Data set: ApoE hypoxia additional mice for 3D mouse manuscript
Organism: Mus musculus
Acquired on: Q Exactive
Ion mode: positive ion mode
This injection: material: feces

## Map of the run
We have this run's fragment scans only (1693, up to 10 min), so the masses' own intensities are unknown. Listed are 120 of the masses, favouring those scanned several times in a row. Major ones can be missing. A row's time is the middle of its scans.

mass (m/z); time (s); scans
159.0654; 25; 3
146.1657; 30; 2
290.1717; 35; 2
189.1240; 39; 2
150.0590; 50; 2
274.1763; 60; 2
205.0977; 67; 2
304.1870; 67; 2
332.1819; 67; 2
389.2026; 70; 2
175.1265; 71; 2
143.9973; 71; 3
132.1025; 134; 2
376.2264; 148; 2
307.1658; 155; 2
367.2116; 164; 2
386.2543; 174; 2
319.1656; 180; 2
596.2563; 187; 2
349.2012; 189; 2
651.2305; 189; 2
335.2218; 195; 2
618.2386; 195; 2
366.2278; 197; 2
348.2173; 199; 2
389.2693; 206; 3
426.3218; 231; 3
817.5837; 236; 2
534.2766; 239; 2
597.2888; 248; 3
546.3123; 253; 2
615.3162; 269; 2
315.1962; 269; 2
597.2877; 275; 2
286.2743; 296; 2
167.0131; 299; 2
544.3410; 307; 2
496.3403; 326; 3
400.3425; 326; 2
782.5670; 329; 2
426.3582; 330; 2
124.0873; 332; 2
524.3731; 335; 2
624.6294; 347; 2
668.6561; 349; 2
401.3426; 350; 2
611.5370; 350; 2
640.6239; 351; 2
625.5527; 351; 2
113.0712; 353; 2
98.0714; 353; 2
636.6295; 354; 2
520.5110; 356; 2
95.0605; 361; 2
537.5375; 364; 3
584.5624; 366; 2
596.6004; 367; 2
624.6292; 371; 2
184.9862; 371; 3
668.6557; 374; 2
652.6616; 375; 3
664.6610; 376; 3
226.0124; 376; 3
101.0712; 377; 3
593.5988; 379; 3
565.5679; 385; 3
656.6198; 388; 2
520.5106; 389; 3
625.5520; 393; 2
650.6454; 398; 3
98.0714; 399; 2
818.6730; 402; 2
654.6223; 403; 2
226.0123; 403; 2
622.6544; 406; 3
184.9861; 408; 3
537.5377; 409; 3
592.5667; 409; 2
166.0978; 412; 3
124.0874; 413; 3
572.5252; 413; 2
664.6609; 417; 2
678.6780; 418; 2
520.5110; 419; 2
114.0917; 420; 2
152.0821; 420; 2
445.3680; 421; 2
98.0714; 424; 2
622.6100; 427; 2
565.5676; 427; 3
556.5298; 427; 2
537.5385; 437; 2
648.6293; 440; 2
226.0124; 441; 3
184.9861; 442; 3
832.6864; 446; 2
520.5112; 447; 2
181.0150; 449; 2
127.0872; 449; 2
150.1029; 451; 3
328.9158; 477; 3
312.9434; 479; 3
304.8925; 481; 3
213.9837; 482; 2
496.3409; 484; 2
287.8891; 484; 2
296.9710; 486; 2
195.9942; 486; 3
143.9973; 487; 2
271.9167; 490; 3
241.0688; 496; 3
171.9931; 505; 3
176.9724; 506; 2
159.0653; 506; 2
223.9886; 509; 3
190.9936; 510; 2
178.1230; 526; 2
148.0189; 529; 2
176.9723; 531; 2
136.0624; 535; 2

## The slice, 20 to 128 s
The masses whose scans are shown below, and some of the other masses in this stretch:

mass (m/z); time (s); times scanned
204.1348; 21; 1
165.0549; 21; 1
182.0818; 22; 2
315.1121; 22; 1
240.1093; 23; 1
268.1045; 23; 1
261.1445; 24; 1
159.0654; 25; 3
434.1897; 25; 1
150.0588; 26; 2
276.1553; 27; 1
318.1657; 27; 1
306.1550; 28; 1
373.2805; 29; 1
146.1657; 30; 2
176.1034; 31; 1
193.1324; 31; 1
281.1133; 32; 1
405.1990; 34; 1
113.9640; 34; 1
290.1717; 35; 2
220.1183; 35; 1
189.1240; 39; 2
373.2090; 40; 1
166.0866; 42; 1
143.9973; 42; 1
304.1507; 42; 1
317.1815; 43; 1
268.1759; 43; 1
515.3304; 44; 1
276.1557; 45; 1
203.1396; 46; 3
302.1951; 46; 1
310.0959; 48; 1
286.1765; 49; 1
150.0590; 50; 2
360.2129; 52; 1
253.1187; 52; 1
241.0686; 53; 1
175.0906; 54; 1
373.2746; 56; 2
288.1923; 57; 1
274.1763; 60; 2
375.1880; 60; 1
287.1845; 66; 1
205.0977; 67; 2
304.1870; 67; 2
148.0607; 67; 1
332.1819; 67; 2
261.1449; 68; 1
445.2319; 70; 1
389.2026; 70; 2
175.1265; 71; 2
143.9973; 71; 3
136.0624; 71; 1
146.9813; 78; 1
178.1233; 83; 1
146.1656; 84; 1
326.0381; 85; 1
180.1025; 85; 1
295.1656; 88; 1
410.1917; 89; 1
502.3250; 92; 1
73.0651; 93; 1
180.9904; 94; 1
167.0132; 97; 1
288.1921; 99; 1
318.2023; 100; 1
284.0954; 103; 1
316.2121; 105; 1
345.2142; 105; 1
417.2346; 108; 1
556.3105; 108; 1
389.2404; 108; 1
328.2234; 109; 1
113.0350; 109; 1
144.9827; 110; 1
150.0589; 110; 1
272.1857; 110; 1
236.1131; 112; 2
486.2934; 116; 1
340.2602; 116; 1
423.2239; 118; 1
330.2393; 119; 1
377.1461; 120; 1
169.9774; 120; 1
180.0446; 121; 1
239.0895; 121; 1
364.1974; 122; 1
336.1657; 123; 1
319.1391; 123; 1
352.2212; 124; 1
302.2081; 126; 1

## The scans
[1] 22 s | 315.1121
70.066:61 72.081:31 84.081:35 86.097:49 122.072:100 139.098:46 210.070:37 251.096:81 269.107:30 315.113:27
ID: Losses from the precursor: CH2O2 to 269.107, CH2O2 + H2O to 251.096. Tentative formulas, best first: C12H19N4O4S+, score 0.56. If right, neutral C12H18N4O4S, [M+H]+. Assuming C12H19N4O4S+: assigned ions: 269.107 C11H17N4O2S+, 251.096 C11H15N4OS+, 210.070 C9H12N3OS+, 139.098 C6H11N4+, 122.072 C6H8N3+, 86.097 C5H12N+, 84.081 C5H10N+, 72.081 C4H10N+, 70.066 C4H8N+. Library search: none.

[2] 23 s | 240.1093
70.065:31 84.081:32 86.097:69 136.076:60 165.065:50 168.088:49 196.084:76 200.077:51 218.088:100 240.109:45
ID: Best ion formula, uncertain: C9H14N5O3+. Likely class: Pteridines and derivatives.
Peak formulas, by exact mass:
  70.065 = C4H8N+ (C5H6N4O3 lost)
  84.081 = C5H10N+ (C4H4N4O3 lost)
  86.097 = C5H12N+ (C4H2N4O3 lost)
  165.065 = C6H7N5O+•
  168.088 = C6H10N5O+ (C3H4O2 lost)
  196.084 = C7H10N5O2+ (C2H4O lost)
  200.077 = C6H10N5O3+ (C3H4 lost)
  240.109 = precursor

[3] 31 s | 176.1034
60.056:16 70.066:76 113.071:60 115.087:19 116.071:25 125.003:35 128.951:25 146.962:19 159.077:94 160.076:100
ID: Composition C6H14N3O3+; not identified further. Likely class: Carboxylic acids and derivatives. This scan alone may not settle the call.
Peak formulas, by exact mass:
  70.066 = C4H8N+ (C2H6N2O3 lost)
  113.071 = C5H9N2O+ (CH5NO2 lost)
  115.087 = C5H11N2O+ (CH3NO2 lost)
  116.071 = C5H10NO2+ (CH4N2O lost)
  159.077 = C6H11N2O3+ (NH3 lost)

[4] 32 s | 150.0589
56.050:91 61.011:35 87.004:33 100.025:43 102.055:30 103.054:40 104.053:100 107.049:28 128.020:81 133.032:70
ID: [M+H]+ of C5H11NO2S: Methionine, CSCCC(N)C(=O)O.

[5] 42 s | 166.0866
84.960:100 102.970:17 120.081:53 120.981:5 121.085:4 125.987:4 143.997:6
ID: Best ion formula, uncertain: C9H12NO2+. Possibly formed in the source. Some main peaks are unassigned, so the spectrum may be mixed.

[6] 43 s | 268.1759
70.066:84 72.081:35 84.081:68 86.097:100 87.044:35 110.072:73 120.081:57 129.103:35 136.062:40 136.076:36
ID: Best ion formula, uncertain: C11H26NO6+.
Peak formulas, by exact mass:
  70.066 = C4H8N+
  72.081 = C4H10N+ (C7H16O6 lost)
  84.081 = C5H10N+
  86.097 = C5H12N+ (C6H14O6 lost)
  87.044 = C4H7O2+
  120.081 = C8H10N+
  136.076 = C8H10NO+

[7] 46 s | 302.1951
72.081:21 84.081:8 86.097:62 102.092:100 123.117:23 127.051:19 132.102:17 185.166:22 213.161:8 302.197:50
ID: Best ion formula, uncertain: C15H28NO5+.
Candidates for C15H27NO5 [M+H]+, with the chance of each:
  CC1(C)CC(OC(=O)CCC(=O)O)CC(C)(C)N1CCO, p=17%
  CCON1C(C)(C)CC(OC(=O)CCC(=O)O)CC1(C)C, p=5%
  not listed, p=78%
Peak formulas, by exact mass:
  72.081 = C4H10N+
  84.081 = C5H10N+
  86.097 = C5H12N+
  102.092 = C5H12NO+
  123.117 = C9H15+ (C6H13NO5 lost)
  132.102 = C6H14NO2+ (C9H14O3 lost)
  302.197 = precursor

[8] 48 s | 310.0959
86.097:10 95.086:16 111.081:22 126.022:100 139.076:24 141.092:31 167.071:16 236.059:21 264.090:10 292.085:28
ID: C11H20NO7S+; most likely C11H19NO7S as [M+H]+. No structure assigned.
Peak formulas, by exact mass:
  86.097 = C5H12N+
  95.086 = C7H11+
  111.081 = C7H11O+ (C4H9NO6S lost)
  126.022 = C2H8NO3S+ (C9H12O4 lost)
  139.076 = C8H11O2+ (C3H9NO5S lost)
  141.092 = C8H13O2+ (C3H7NO5S lost)
  167.071 = C9H11O3+
  236.059 = C8H14NO5S+ (C3H6O2 lost)
  264.090 = C10H18NO5S+ (CH2O2 lost)
  292.085 = C11H18NO6S+ (H2O lost)

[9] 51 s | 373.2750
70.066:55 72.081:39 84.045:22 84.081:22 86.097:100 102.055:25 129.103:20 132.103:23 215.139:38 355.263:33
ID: Small ions: 132.103 C6H14NO2+, 129.103 C6H13N2O+, 102.055 C4H8NO2+, 86.097 C5H12N+, 84.081 C5H10N+, 84.045 C4H6NO+, 72.081 C4H10N+, 70.066 C4H8N+. Possible markers: 86.097 (leucine or isoleucine immonium), 84.081 (lysine or pipecolate immonium), 84.045 (glutamate or glutamine fragment). Formula: undetermined. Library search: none.

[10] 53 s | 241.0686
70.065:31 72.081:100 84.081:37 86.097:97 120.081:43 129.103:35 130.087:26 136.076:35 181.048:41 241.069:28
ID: Losses from the precursor: C2H4O2 to 181.048. Small ions: 136.076 C8H10NO+, 120.081 C8H10N+, 70.065 C4H8N+. Possible markers: 136.076 (tyrosine immonium), 120.081 (phenylalanine immonium), 70.065 (proline immonium). Formula: undetermined. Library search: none.

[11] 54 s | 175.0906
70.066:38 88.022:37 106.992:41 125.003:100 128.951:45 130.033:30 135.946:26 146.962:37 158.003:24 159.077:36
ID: Losses from the precursor: C2H7N to 130.033. Small ions: 70.066 C4H8N+. Possible markers: 70.066 (proline immonium). Formula: undetermined. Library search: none.

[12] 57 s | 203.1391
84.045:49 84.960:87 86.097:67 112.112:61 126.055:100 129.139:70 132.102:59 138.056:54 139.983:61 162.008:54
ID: C9H19N2O3+; most likely C9H18N2O3 as [M+H]+. No structure assigned. Likely class: Carboxylic acids and derivatives.
Candidates for C9H18N2O3 [M+H]+, with the chance of each:
  Ala-Leu, CC(C)CC(NC(=O)C(C)N)C(=O)O, p=6%
  Ala-Ile, CCC(C)C(NC(=O)C(C)N)C(=O)O, p=5%
  not listed, p=89%
Peak formulas, by exact mass:
  84.045 = C4H6NO+ (C5H13NO2 lost)
  86.097 = C5H12N+ (C4H7NO3 lost)
  112.112 = C7H14N+ (C2H5NO3 lost)
  126.055 = C6H8NO2+
  129.139 = C7H17N2+ (C2H2O3 lost)
  132.102 = C6H14NO2+ (C3H5NO lost)

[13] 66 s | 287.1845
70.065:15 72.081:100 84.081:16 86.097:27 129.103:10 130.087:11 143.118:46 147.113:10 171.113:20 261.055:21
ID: Small ions: 143.118 C7H15N2O+, 129.103 C6H13N2O+, 86.097 C5H12N+, 84.081 C5H10N+, 72.081 C4H10N+, 70.065 C4H8N+. Possible markers: 86.097 (leucine or isoleucine immonium), 84.081 (lysine or pipecolate immonium). Formula: undetermined. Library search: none.

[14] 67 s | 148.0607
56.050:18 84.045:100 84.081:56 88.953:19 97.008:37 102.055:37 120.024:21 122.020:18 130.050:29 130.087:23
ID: Likely glutamic acid, NC(CCC(=O)O)C(=O)O (C5H9NO4, [M+H]+).

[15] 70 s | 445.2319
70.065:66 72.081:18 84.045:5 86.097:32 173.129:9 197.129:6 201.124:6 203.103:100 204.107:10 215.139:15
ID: C19H33N4O8+; most likely C19H32N4O8 as [M+H]+. No structure assigned.
Peak formulas, by exact mass:
  70.065 = C4H8N+
  72.081 = C4H10N+
  84.045 = C4H6NO+
  86.097 = C5H12N+
  173.129 = C8H17N2O2+
  197.129 = C10H17N2O2+
  201.124 = C9H17N2O3+
  203.103 = C8H15N2O4+
  215.139 = C10H19N2O3+

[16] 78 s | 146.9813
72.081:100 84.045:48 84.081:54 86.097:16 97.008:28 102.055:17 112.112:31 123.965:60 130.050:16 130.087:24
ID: Formula: undetermined. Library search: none.

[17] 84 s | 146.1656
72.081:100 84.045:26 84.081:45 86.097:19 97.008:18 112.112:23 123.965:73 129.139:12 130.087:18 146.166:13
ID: Tentatively spermidine, NCCCCNCCCN (C7H19N3, [M+H]+). Some main peaks are unassigned, so the spectrum may be mixed.

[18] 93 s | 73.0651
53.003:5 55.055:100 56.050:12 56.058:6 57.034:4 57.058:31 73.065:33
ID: C4H9O+; most likely C4H8O as [M+H]+. No structure assigned. Likely class: Organooxygen compounds.
Candidates for C4H8O [M+H]+, with the chance of each:
  2-methylpropanal, CC(C)C=O, p=39%
  Butanone, CCC(C)=O, p=11%
  not listed, p=50%
Peak formulas, by exact mass:
  55.055 = C4H7+ (H2O lost)
  73.065 = precursor

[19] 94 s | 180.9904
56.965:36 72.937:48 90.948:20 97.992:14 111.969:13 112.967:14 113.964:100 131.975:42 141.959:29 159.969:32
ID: Reads as inorganic or metal-containing ion.

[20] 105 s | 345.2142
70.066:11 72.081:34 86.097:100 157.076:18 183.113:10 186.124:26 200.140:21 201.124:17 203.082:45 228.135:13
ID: C15H29N4O5+; most likely C15H28N4O5 as [M+H]+. No structure assigned. Likely class: Polypeptides.
Candidates for C15H28N4O5 [M+H]+, with the chance of each:
  Leu-Asn-Val, CC(C)CC(N)C(=O)NC(CC(N)=O)C(=O)NC(C(=O)O)C(C)C, p=11%
  Ile-Asn-Val, CCC(C)C(N)C(=O)NC(CC(N)=O)C(=O)NC(C(=O)O)C(C)C, p=10%
  not listed, p=79%
Peak formulas, by exact mass:
  70.066 = C4H8N+
  72.081 = C4H10N+
  86.097 = C5H12N+
  157.076 = C10H9N2+
  183.113 = C9H15N2O2+ (C6H14N2O3 lost)
  186.124 = C8H16N3O2+ (C7H13NO3 lost)
  200.140 = C9H18N3O2+ (C6H11NO3 lost)
  201.124 = C9H17N2O3+ (C6H12N2O2 lost)
  228.135 = C10H18N3O3+ (C5H11NO2 lost)

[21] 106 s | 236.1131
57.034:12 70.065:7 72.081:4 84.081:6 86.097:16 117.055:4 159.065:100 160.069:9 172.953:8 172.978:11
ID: Tentatively triacetin, CC(=O)OCC(COC(C)=O)OC(C)=O or a related isomer (C9H14O6, [M+NH4]+).
Candidates for C9H14O6 [M+NH4]+, with the chance of each:
  triacetin, CC(=O)OCC(COC(C)=O)OC(C)=O, p=42%
  not listed, p=58%
Peak formulas, by exact mass:
  57.034 = C3H5O+ (C6H13NO5 lost)
  159.065 = C7H11O4+ (C2H7NO2 lost)

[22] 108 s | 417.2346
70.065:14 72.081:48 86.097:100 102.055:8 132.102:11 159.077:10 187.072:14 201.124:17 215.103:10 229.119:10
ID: C18H33N4O7+; most likely C18H32N4O7 as [M+H]+. No structure assigned.
Peak formulas, by exact mass:
  70.065 = C4H8N+
  72.081 = C4H10N+
  86.097 = C5H12N+
  102.055 = C4H8NO2+
  132.102 = C6H14NO2+
  159.077 = C6H11N2O3+
  187.072 = C7H11N2O4+
  201.124 = C9H17N2O3+
  215.103 = C9H15N2O4+
  229.119 = C10H17N2O4+ (C8H16N2O3 lost)

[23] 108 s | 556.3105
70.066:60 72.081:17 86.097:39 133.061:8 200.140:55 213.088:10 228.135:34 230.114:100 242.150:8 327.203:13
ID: C24H42N7O8+; most likely C24H41N7O8 as [M+H]+. No structure assigned.
Candidates for C24H41N7O8 [M+H]+, with the chance of each:
  CCC(C)C(NC(=O)C(N)CC(N)=O)C(=O)NC(C(=O)N1CCCC1C(=O)NC(CC(N)=O)C(=O)O)C(C)C (in silico), p=12%
  CC(C)CC(NC(=O)C(N)CC(N)=O)C(=O)NC(C(=O)N1CCCC1C(=O)NC(CC(N)=O)C(=O)O)C(C)C (in silico), p=3%
  not listed, p=85%
Peak formulas, by exact mass:
  70.066 = C4H8N+
  72.081 = C4H10N+
  86.097 = C5H12N+
  133.061 = C4H9N2O3+
  200.140 = C9H18N3O2+
  213.088 = C9H13N2O4+
  228.135 = C10H18N3O3+
  230.114 = C9H16N3O4+
  242.150 = C11H20N3O3+
  327.203 = C15H27N4O4+

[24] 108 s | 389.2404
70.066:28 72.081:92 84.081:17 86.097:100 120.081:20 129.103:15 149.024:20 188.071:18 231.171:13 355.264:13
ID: C17H33N4O6+; most likely C17H32N4O6 as [M+H]+. No structure assigned.
Peak formulas, by exact mass:
  70.066 = C4H8N+
  72.081 = C4H10N+
  84.081 = C5H10N+
  86.097 = C5H12N+
  120.081 = C8H10N+
  129.103 = C6H13N2O+
  149.024 = C8H5O3+
  188.071 = C11H10NO2+
  231.171 = C11H23N2O3+ (C6H10N2O3 lost)

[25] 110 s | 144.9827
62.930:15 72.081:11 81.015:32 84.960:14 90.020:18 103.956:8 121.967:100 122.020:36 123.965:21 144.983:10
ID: Reads as inorganic or metal-containing ion. This scan alone may not settle the call.

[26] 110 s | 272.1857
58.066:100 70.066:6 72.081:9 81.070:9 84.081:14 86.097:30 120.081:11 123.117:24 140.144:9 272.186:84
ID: C14H26NO4+; most likely C14H25NO4 as [M+H]+. No structure assigned. Likely class: Fatty Acyls.
Candidates for C14H25NO4 [M+H]+, with the chance of each:
  CC1(C)CC(OC(=O)CCCC(=O)O)CC(C)(C)N1, p=23%
  COC(=O)CCC(=O)OC1CC(C)(C)NC(C)(C)C1, p=21%
  not listed, p=56%
Peak formulas, by exact mass:
  58.066 = C3H8N+
  70.066 = C4H8N+
  72.081 = C4H10N+
  81.070 = C6H9+ (C8H17NO4 lost)
  84.081 = C5H10N+ (C9H16O4 lost)
  86.097 = C5H12N+ (C9H14O4 lost)
  120.081 = C8H10N+
  123.117 = C9H15+ (C5H11NO4 lost)
  140.144 = C9H18N+ (C5H8O4 lost)
  272.186 = precursor

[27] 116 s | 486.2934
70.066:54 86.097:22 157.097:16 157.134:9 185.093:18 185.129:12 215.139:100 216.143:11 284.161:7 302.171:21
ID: C22H40N5O7+; most likely C22H39N5O7 as [M+H]+. No structure assigned. Likely class: Polypeptides.
Candidates for C22H39N5O7 [M+H]+, with the chance of each:
  CC(C)CC(NC(=O)C(C)N)C(=O)NC(CO)C(=O)N1CCCC1C(=O)NC(C(=O)O)C(C)C (in silico), p=6%
  CC(C)CC(N)C(=O)NC(C)C(=O)NC(CO)C(=O)N1CCCC1C(=O)NC(C(=O)O)C(C)C (in silico), p=6%
  not listed, p=88%
Peak formulas, by exact mass:
  70.066 = C4H8N+
  86.097 = C5H12N+
  157.097 = C7H13N2O2+
  157.134 = C8H17N2O+
  185.093 = C8H13N2O3+
  185.129 = C9H17N2O2+
  215.139 = C10H19N2O3+
  284.161 = C13H22N3O4+
  302.171 = C13H24N3O5+ (C9H16N2O2 lost)

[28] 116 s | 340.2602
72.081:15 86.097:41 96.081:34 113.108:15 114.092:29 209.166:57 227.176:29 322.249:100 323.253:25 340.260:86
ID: Best ion formula, uncertain: C18H34N3O3+.
Candidates for C18H33N3O3 [M+H]+, with the chance of each:
  O=C1CCCCCNC(=O)CCCCCNC(=O)CCCCCN1, p=38%
  not listed, p=62%
Peak formulas, by exact mass:
  72.081 = C4H10N+
  86.097 = C5H12N+
  96.081 = C6H10N+
  113.108 = C6H13N2+
  114.092 = C6H12NO+
  209.166 = C12H21N2O+ (C6H13NO2 lost)
  227.176 = C12H23N2O2+ (C6H11NO lost)
  322.249 = C18H32N3O2+ (H2O lost)
  340.260 = precursor

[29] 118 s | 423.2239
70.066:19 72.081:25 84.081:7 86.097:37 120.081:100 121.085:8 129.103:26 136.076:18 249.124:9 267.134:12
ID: C20H31N4O6+; most likely C20H30N4O6 as [M+H]+. No structure assigned.
Peak formulas, by exact mass:
  70.066 = C4H8N+
  72.081 = C4H10N+
  84.081 = C5H10N+
  86.097 = C5H12N+
  120.081 = C8H10N+
  129.103 = C6H13N2O+
  136.076 = C8H10NO+
  249.124 = C13H17N2O3+ (C7H14N2O3 lost)
  267.134 = C13H19N2O4+ (C7H12N2O2 lost)

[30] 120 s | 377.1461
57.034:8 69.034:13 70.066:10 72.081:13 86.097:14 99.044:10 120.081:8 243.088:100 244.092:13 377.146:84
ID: Tentative: Riboflavin (C17H20N4O6, [M+H]+), c1c(C)c(C)cc2nc3c(O)nc(=O)nc-3n(CC(O)C(O)C(O)CO)c12, or a close isomer. Class: Organoheterocyclic compounds / Pteridines and derivatives.
Peak formulas, by exact mass:
  57.034 = C3H5O+
  69.034 = C4H5O+
  99.044 = C5H7O2+
  243.088 = C12H11N4O2+ (C5H10O4 lost)
  377.146 = precursor

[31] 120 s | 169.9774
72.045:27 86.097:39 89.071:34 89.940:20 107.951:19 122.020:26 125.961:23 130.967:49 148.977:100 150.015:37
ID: Formula: undetermined. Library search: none.

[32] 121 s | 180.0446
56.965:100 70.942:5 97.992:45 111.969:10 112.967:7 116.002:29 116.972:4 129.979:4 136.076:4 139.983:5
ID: Reads as calcium adduct ion (CaC6H10N3O+).

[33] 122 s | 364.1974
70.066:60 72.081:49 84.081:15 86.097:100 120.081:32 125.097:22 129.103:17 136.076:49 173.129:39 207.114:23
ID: Small ions: 173.129 C8H17N2O2+, 136.076 C8H10NO+, 129.103 C6H13N2O+, 125.097 C8H13O+, 120.081 C8H10N+, 86.097 C5H12N+, 84.081 C5H10N+, 72.081 C4H10N+, 70.066 C4H8N+. Possible markers: 136.076 (tyrosine immonium), 120.081 (phenylalanine immonium), 86.097 (leucine or isoleucine immonium). Formula: undetermined. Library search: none.

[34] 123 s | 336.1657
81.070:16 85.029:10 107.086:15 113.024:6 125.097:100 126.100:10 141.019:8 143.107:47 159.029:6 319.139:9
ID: C14H26NO8+; most likely C14H22O8 as [M+NH4]+. No structure assigned.
Peak formulas, by exact mass:
  81.070 = C6H9+
  85.029 = C4H5O2+
  107.086 = C8H11+
  113.024 = C5H5O3+
  125.097 = C8H13O+
  141.019 = C6H5O4+
  143.107 = C8H15O2+ (C6H11NO6 lost)
  159.029 = C6H7O5+ (C8H19NO3 lost)
  319.139 = C14H23O8+ (NH3 lost)

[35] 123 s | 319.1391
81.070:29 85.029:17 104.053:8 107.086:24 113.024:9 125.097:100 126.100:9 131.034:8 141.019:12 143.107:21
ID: Comes out with scan 34, and the two masses fit one molecule, C14H22O8, as [M+NH4]+ there and [M+H]+ here. The ion is then C14H23O8+.
Peak formulas, by exact mass:
  81.070 = C6H9+
  85.029 = C4H5O2+
  107.086 = C8H11+
  113.024 = C5H5O3+
  125.097 = C8H13O+ (C6H10O7 lost)
  131.034 = C5H7O4+ (C9H16O4 lost)
  141.019 = C6H5O4+ (C8H18O4 lost)
  143.107 = C8H15O2+ (C6H8O6 lost)

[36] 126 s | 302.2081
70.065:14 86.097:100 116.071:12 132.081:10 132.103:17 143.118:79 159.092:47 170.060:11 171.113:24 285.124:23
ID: C14H28N3O4+; most likely C14H27N3O4 as [M+H]+. No structure assigned.
Candidates for C14H27N3O4 [M+H]+, with the chance of each:
  CC(C)CC(N)C(=O)NCC(=O)NC(CC(C)C)C(=O)O, p=13%
  Leu-Gly-Ile, CCC(C)C(NC(=O)CNC(=O)C(N)CC(C)C)C(=O)O, p=8%
  Ile-Gly-Leu, CCC(C)C(N)C(=O)NCC(=O)NC(CC(C)C)C(=O)O, p=7%
  Ile-Gly-Ile, CCC(C)C(N)C(=O)NCC(=O)NC(C(=O)O)C(C)CC, p=5%
  not listed, p=67%
Peak formulas, by exact mass:
  70.065 = C4H8N+
  86.097 = C5H12N+
  116.071 = C5H10NO2+ (C9H18N2O2 lost)
  132.081 = C9H10N+
  132.103 = C6H14NO2+ (C8H14N2O2 lost)
  143.118 = C7H15N2O+ (C7H13NO3 lost)
  159.092 = C10H11N2+
  171.113 = C8H15N2O2+ (C6H13NO2 lost)

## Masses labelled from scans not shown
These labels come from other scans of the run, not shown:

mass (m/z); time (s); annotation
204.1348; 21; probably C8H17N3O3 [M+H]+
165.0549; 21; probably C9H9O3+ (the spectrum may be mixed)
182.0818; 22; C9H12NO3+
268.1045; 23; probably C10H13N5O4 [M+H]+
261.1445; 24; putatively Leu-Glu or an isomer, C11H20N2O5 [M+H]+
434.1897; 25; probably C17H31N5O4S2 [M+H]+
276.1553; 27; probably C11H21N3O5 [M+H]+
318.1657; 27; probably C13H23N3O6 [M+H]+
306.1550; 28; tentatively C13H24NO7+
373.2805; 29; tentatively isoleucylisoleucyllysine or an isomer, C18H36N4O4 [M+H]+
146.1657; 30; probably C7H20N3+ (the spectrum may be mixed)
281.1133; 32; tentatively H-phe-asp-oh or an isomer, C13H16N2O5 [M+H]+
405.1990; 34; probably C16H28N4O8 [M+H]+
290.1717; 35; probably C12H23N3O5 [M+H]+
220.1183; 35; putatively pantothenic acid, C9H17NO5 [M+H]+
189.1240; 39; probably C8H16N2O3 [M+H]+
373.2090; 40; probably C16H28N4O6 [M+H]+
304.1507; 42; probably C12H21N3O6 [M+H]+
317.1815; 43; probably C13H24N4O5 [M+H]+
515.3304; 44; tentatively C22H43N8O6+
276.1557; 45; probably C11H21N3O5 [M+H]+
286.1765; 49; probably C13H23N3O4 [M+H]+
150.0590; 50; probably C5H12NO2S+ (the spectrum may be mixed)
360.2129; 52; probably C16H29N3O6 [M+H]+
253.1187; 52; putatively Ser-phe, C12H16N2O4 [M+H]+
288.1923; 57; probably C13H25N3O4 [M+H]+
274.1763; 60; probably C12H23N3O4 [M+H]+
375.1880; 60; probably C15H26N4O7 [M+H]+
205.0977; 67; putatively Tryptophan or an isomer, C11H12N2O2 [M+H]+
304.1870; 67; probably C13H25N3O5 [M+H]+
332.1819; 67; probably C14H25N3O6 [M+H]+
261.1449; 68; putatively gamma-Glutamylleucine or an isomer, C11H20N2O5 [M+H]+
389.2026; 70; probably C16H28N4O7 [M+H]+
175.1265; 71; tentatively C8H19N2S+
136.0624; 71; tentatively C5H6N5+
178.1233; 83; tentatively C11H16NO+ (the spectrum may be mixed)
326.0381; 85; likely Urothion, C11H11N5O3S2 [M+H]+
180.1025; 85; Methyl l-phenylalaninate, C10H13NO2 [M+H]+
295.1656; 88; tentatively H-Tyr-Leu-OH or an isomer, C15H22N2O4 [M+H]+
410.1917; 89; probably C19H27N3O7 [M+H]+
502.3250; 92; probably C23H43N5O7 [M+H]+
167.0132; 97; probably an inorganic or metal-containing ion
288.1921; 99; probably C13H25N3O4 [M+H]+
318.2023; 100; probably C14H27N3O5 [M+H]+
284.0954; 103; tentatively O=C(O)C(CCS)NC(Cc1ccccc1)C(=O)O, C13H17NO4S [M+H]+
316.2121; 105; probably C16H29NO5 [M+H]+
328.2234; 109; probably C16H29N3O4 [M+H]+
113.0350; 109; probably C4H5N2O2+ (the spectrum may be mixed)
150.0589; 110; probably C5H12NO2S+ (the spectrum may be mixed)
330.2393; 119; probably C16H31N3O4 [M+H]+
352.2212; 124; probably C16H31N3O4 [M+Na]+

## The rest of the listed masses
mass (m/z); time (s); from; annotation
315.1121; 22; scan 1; unknown
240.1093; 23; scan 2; tentatively C9H14N5O3+
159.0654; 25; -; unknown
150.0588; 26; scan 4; likely Methionine, C5H11NO2S [M+H]+
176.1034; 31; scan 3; probably C6H14N3O3+
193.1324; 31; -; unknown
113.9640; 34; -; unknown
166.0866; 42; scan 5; tentatively C9H12NO2+ (the spectrum may be mixed)
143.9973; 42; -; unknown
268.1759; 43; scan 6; tentatively C11H26NO6+
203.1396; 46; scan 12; probably C9H18N2O3 [M+H]+
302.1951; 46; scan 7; tentatively C15H28NO5+
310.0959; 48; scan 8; probably C11H19NO7S [M+H]+
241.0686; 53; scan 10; unknown
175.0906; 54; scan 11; unknown
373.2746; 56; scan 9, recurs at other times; unknown (perhaps background, or a peak's tail)
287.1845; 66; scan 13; unknown
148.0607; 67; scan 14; likely glutamic acid, C5H9NO4 [M+H]+
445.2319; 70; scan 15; probably C19H32N4O8 [M+H]+
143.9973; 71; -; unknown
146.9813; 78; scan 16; unknown
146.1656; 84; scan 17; tentatively spermidine, C7H19N3 [M+H]+ (the spectrum may be mixed)
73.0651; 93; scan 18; probably C4H8O [M+H]+
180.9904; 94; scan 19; probably an inorganic or metal-containing ion
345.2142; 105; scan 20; probably C15H28N4O5 [M+H]+
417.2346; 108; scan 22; probably C18H32N4O7 [M+H]+
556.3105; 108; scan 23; probably C24H41N7O8 [M+H]+
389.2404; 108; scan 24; probably C17H32N4O6 [M+H]+
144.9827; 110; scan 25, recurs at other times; probably an inorganic or metal-containing ion (perhaps background, or a peak's tail)
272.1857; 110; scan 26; probably C14H25NO4 [M+H]+
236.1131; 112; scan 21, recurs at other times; tentatively triacetin or an isomer, C9H14O6 [M+NH4]+ (perhaps background, or a peak's tail)
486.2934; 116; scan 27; probably C22H39N5O7 [M+H]+
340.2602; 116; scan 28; tentatively C18H34N3O3+
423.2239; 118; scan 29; probably C20H30N4O6 [M+H]+
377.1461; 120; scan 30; tentatively Riboflavin or an isomer, C17H20N4O6 [M+H]+
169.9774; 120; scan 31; unknown
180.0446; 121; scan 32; probably a calcium adduct ion
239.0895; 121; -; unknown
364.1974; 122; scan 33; unknown
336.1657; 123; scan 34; probably C14H22O8 [M+NH4]+
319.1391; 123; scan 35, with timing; probably [M+H]+ of the molecule that gives 336.1657 (C14H22O8)
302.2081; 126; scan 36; probably C14H27N3O4 [M+H]+

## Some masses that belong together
- At 123 s, 2 masses probably come from one molecule, C14H22O8: 336.1657 [M+NH4]+ and 319.1391 [M+H]+.